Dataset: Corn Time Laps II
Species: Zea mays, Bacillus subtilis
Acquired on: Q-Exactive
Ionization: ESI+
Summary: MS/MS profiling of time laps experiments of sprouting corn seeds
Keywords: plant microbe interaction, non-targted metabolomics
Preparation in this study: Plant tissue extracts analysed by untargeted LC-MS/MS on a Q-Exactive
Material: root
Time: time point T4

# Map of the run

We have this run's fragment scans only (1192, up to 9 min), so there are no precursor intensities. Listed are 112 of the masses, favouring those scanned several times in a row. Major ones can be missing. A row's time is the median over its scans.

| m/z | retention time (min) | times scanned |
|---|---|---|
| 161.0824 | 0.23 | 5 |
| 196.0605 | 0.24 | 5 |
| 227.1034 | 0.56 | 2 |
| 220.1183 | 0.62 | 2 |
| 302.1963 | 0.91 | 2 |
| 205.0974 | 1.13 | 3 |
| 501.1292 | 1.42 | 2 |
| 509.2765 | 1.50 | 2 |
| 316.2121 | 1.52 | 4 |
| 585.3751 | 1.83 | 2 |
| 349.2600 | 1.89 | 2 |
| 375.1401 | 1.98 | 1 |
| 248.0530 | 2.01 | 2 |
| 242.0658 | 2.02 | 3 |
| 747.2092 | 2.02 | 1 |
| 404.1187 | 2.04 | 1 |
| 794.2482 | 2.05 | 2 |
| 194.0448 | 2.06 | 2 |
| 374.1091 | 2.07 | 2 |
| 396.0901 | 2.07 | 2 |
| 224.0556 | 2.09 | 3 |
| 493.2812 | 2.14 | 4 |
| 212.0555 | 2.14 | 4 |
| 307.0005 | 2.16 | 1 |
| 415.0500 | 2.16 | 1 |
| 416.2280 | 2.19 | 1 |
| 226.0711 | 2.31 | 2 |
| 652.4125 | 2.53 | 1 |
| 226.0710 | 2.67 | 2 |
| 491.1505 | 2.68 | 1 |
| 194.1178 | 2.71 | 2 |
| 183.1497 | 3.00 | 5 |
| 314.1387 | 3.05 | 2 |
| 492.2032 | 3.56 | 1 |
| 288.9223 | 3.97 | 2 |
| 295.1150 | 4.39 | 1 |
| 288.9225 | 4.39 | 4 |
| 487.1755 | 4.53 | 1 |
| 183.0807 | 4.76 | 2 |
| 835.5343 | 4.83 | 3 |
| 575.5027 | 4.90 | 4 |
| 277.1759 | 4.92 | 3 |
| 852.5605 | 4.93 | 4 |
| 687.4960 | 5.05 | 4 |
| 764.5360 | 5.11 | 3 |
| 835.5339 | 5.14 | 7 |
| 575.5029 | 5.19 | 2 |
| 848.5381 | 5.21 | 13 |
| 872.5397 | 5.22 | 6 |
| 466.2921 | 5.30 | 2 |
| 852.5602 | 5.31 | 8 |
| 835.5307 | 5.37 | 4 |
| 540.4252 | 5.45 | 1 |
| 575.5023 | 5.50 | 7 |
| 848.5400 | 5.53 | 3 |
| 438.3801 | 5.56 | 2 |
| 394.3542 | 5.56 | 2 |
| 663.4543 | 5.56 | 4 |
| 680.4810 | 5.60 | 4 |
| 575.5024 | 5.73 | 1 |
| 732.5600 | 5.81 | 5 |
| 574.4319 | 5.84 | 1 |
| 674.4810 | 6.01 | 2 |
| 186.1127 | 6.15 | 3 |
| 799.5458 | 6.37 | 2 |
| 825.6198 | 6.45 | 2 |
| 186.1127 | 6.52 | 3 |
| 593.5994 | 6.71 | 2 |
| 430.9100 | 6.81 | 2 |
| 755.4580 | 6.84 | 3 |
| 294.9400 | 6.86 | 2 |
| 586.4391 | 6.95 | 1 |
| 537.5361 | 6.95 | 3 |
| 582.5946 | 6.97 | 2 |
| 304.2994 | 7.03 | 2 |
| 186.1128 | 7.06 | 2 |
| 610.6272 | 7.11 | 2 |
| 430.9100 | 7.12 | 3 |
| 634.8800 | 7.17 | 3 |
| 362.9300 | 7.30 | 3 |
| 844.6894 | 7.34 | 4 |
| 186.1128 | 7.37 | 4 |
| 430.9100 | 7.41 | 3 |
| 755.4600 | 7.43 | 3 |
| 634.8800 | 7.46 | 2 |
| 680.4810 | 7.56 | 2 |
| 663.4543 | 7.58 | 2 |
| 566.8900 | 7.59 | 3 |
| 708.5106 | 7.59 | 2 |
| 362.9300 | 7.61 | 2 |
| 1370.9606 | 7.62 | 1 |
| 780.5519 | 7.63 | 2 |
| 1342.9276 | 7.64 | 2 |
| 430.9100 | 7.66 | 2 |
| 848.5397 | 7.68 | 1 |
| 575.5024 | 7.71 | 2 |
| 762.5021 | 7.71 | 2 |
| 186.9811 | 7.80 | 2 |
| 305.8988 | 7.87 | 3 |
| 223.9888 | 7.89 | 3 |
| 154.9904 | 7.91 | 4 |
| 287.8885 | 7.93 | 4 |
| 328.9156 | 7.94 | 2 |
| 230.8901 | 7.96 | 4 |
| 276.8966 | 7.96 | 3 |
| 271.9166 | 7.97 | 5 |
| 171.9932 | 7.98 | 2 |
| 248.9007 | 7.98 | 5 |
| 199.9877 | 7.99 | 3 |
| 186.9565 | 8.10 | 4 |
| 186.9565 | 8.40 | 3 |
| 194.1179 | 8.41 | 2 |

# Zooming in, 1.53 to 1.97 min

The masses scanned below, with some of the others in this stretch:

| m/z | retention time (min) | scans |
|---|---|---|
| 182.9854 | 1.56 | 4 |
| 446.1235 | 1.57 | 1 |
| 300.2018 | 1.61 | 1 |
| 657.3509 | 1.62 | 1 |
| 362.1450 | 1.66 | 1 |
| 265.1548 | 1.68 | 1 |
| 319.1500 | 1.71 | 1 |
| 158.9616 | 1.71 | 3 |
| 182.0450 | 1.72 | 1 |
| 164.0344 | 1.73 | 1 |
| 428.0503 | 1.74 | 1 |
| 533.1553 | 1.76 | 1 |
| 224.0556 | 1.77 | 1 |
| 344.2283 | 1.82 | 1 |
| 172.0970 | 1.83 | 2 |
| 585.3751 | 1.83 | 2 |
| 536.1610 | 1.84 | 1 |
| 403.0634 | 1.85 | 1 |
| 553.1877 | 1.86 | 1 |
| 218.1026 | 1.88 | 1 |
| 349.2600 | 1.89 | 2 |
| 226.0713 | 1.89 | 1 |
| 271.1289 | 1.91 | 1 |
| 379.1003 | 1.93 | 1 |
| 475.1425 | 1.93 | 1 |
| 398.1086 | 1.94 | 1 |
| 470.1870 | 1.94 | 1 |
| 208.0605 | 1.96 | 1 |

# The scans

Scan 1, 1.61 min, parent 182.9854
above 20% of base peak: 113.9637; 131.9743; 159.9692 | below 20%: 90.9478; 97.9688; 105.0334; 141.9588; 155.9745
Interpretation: Reads as inorganic or metal-containing ion.

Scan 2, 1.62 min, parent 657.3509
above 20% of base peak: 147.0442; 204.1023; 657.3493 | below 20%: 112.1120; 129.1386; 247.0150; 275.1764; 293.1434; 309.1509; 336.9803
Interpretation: Best ion formula, uncertain: C34H49N4O9+. A better scan would help confirm this.
Peak formulas, by exact mass: 112.1120 C7H14N+; 129.1386 C7H17N2+; 147.0442 C9H7O2+; 204.1023 C12H14NO2+; 275.1764 C16H23N2O2+; 657.3493 precursor

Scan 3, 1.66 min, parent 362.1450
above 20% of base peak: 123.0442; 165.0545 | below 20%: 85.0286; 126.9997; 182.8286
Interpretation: C15H24NO9+; most likely C15H20O9 as [M+NH4]+. No structure assigned.
Chance of each structure for C15H20O9 [M+NH4]+: O=C(O)CCc1ccc(O)cc1OC1OC(CO)C(O)C(O)C1O 12%; O=C(O)CCc1cccc(O)c1OC1OC(CO)C(O)C(O)C1O 5%; other 83%
Peak formulas, by exact mass: 85.0286 C4H5O2+; 123.0442 C7H7O2+; 165.0545 C9H9O3+

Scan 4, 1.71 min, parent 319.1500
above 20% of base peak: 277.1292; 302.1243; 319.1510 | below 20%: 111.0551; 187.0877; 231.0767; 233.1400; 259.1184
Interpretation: Best ion formula, uncertain: C14H19N6O3+.
Peak formulas, by exact mass: 231.0767 C12H11N2O3+ (C2H8N4 lost); 233.1400 C12H17N4O+ (C2H2N2O2 lost); 259.1184 C13H15N4O2+ (CH4N2O lost); 277.1292 C13H17N4O3+ (CH2N2 lost); 302.1243 C14H16N5O3+ (NH3 lost); 319.1510 precursor

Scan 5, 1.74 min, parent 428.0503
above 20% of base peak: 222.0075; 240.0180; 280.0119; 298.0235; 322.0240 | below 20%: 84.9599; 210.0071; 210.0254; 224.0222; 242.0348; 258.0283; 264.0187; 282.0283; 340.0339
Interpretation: Formula: undetermined. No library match.

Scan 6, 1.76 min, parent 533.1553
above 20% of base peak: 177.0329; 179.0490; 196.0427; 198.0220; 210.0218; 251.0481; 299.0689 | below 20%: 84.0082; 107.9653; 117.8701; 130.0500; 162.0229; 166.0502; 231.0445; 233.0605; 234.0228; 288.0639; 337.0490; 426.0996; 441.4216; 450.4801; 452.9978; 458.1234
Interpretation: C20H29N4O11S+; most likely C20H28N4O11S as [M+H]+. No structure assigned. Likely class: Carboxylic acids and derivatives.
Peak formulas, by exact mass: 84.0082 C3H2NO2+; 130.0500 C5H8NO3+; 162.0229 C5H8NO3S+; 166.0502 C8H8NO3+; 196.0427 C9H10NO2S+; 198.0220 C8H8NO3S+; 210.0218 C9H8NO3S+; 233.0605 C16H9O2+; 234.0228 C11H8NO3S+; 299.0689 C12H15N2O5S+; 337.0490 C14H13N2O6S+; 458.1234 C18H24N3O9S+ (C2H5NO2 lost)

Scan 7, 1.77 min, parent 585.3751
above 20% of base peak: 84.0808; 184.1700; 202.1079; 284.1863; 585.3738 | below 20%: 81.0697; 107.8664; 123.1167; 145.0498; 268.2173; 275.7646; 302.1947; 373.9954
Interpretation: C30H53N2O9+; most likely C30H52N2O9 as [M+H]+. No structure assigned. A better scan would help confirm this.
Chance of each structure for C30H52N2O9 [M+H]+: CC1(C)CC(O)CC(C)(C)N1CCOC(=O)CCC(=O)OC1CC(C)(C)N(CCOC(=O)CCC(=O)O)C(C)(C)C1 (in silico) 12%; other 88%
Peak formulas, by exact mass: 81.0697 C6H9+; 84.0808 C5H10N+; 123.1167 C9H15+; 145.0498 C6H9O4+; 184.1700 C11H22NO+; 202.1079 C9H16NO4+; 284.1863 C15H26NO4+; 585.3738 precursor

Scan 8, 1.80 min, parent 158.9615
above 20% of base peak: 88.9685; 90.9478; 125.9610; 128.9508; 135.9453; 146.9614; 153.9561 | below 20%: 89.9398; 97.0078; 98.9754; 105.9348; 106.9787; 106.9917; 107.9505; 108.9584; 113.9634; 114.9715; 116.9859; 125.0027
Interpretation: Reads as salt cluster ion.

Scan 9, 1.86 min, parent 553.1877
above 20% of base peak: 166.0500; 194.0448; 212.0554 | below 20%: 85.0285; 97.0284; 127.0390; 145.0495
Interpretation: Tentatively DIBOA dihexose, COc1ccc2c(c1)OC(OC1OC(CO)C(O)C(OC3OC(CO)C(O)C(O)C3O)C1O)C(=O)N2O or a related isomer (C21H29NO15, [M+NH4]+).
Chance of each structure for C21H29NO15 [M+NH4]+: DIBOA dihexose, COc1ccc2c(c1)OC(OC1OC(CO)C(O)C(OC3OC(CO)C(O)C(O)C3O)C1O)C(=O)N2O 26%; COc1ccc2c(c1)OC(OC1OC(CO)C(O)C(O)C1O)C(=O)N2OC1OC(CO)C(O)C(O)C1O 13%; COc1ccc2c(c1)OC(OC1OC(COC3OC(CO)C(O)C(O)C3O)C(O)C(O)C1O)C(=O)N2O (in silico) 5%; COc1ccc2c(c1)OC(OC1OC(CO)C(OC3OC(CO)C(O)C(O)C3O)C(O)C1O)C(=O)N2O (in silico) 3%; DIMBOA + O-Hex-Hex, COc1ccc2c(c1)OC(OC1OC(CO)C(O)C(O)C1OC1OC(CO)C(O)C(O)C1O)C(=O)N2O (in silico) 3%; other 50%
Peak formulas, by exact mass: 85.0285 C4H5O2+; 145.0495 C6H9O4+; 166.0500 C8H8NO3+; 194.0448 C9H8NO4+; 212.0554 C9H10NO5+

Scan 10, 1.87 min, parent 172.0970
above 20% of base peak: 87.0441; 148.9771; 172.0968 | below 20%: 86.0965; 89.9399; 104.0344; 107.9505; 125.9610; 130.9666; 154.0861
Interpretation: The ion is C8H14NO3+. A better scan would help confirm this.
Peak formulas, by exact mass: 86.0965 C5H12N+ (C3H2O3 lost); 87.0441 C4H7O2+ (C4H7NO lost); 104.0344 C3H6NO3+ (C5H8 lost); 172.0968 precursor

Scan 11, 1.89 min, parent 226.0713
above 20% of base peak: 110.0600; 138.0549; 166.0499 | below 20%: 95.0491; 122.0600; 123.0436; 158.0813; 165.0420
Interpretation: Tentatively HDMBOA, COc1ccc2c(c1)OC(O)C(=O)N2OC (C10H11NO5, [M+H]+).
Chance of each structure for C10H11NO5 [M+H]+: HDMBOA, COc1ccc2c(c1)OC(O)C(=O)N2OC 66%; COC(=O)C(=O)Nc1cc(OC)ccc1O (in silico) 3%; other 31%
Peak formulas, by exact mass: 95.0491 C6H7O+; 110.0600 C6H8NO+; 122.0600 C7H8NO+; 123.0436 C7H7O2+; 138.0549 C7H8NO2+ (C3H4O3 lost); 166.0499 C8H8NO3+ (C2H4O2 lost)

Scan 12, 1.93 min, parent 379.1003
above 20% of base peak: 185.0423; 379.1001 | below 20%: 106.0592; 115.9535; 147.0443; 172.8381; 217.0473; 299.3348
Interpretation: [M+Na]+ of C16H20O9; probably Feruloyl Hexoside, COc1cc(C=CC(=O)OC2OC(CO)C(O)C(O)C2O)ccc1O or a near isomer.
Chance of each structure for C16H20O9 [M+Na]+: Feruloyl Hexoside, COc1cc(C=CC(=O)OC2OC(CO)C(O)C(O)C2O)ccc1O 27%; COc1cc(C=CC(=O)O)ccc1OC1OC(CO)C(O)C(O)C1O 21%; COc1ccc(C=CC(=O)OC2OC(CO)C(O)C(O)C2O)cc1O 3%; other 49%
Peak formulas, by exact mass: 147.0443 C9H7O2+; 185.0423 C6H10NaO5+; 217.0473 C10H10NaO4+; 379.1001 precursor

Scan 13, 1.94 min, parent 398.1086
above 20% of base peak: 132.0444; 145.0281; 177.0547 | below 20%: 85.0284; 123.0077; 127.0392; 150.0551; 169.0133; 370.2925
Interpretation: C17H20NO10+; most likely C17H19NO10 as [M+H]+. No structure assigned. A better scan would help confirm this.
Chance of each structure for C17H19NO10 [M+H]+: O=C(O)CC(=O)OCC1OC(OC2C(O)=Nc3ccccc32)C(O)C(O)C1O (in silico) 16%; other 84%
Peak formulas, by exact mass: 132.0444 C8H6NO+; 145.0281 C9H5O2+; 169.0133 C7H5O5+; 177.0547 C10H9O3+

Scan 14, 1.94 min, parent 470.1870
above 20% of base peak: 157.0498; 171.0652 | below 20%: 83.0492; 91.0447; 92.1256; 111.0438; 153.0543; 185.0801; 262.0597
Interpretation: C18H32NO13+; most likely C18H28O13 as [M+NH4]+. No structure assigned.
Peak formulas, by exact mass: 83.0492 C5H7O+; 111.0438 C6H7O2+; 153.0543 C8H9O3+; 157.0498 C7H9O4+; 171.0652 C8H11O4+; 185.0801 C9H13O4+

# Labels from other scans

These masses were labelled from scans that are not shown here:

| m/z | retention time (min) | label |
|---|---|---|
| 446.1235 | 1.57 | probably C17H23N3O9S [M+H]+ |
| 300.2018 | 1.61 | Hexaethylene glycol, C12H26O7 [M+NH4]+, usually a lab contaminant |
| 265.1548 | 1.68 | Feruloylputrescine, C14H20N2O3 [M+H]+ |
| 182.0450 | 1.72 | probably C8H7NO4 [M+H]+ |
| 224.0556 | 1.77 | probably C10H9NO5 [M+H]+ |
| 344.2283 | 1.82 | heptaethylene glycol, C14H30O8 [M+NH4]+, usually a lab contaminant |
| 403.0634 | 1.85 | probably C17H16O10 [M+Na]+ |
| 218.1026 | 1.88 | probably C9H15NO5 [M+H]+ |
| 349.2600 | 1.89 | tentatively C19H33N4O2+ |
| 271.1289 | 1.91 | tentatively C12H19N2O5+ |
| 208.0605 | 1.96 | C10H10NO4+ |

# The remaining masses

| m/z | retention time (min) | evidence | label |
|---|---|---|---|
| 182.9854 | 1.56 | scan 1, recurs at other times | probably an inorganic or metal-containing ion (perhaps background, or a peak's tail) |
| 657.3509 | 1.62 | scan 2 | tentatively C34H49N4O9+ |
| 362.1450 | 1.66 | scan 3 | probably C15H20O9 [M+NH4]+ |
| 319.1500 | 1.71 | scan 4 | tentatively C14H19N6O3+ |
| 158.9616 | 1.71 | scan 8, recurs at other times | probably a salt cluster ion (perhaps background, or a peak's tail) |
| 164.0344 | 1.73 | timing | probably [M+H-H2O]+ of the molecule that gives 182.0450 (C8H7NO4) |
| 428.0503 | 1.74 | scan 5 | unlabelled |
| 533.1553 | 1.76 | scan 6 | probably C20H28N4O11S [M+H]+ |
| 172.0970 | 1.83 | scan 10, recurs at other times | probably C8H14NO3+ (perhaps background, or a peak's tail) |
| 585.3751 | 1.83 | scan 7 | probably C30H52N2O9 [M+H]+ |
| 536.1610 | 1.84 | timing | probably [M+H]+ of the molecule that gives 553.1877 (tentatively DIBOA dihexose or an isomer) |
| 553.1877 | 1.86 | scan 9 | tentatively DIBOA dihexose or an isomer, C21H29NO15 [M+NH4]+ |
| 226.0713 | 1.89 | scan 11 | tentatively HDMBOA, C10H11NO5 [M+H]+ |
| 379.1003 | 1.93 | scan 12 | likely Feruloyl Hexoside or an isomer, C16H20O9 [M+Na]+ |
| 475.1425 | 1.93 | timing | probably [M+Na]+ of the molecule that gives 470.1870 (C18H28O13) |
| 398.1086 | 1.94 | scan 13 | probably C17H19NO10 [M+H]+ |
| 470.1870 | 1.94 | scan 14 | probably C18H28O13 [M+NH4]+ |

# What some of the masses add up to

- At 1.72 min, 2 masses probably come from one molecule, C8H7NO4: 182.0450 [M+H]+ and 164.0344 [M+H-H2O]+.
- At 1.86 min, 2 masses probably come from one molecule, tentatively DIBOA dihexose or an isomer (C21H29NO15): 553.1877 [M+NH4]+ and 536.1610 [M+H]+.
- At 1.94 min, 2 masses probably come from one molecule, C18H28O13: 470.1870 [M+NH4]+ and 475.1425 [M+Na]+.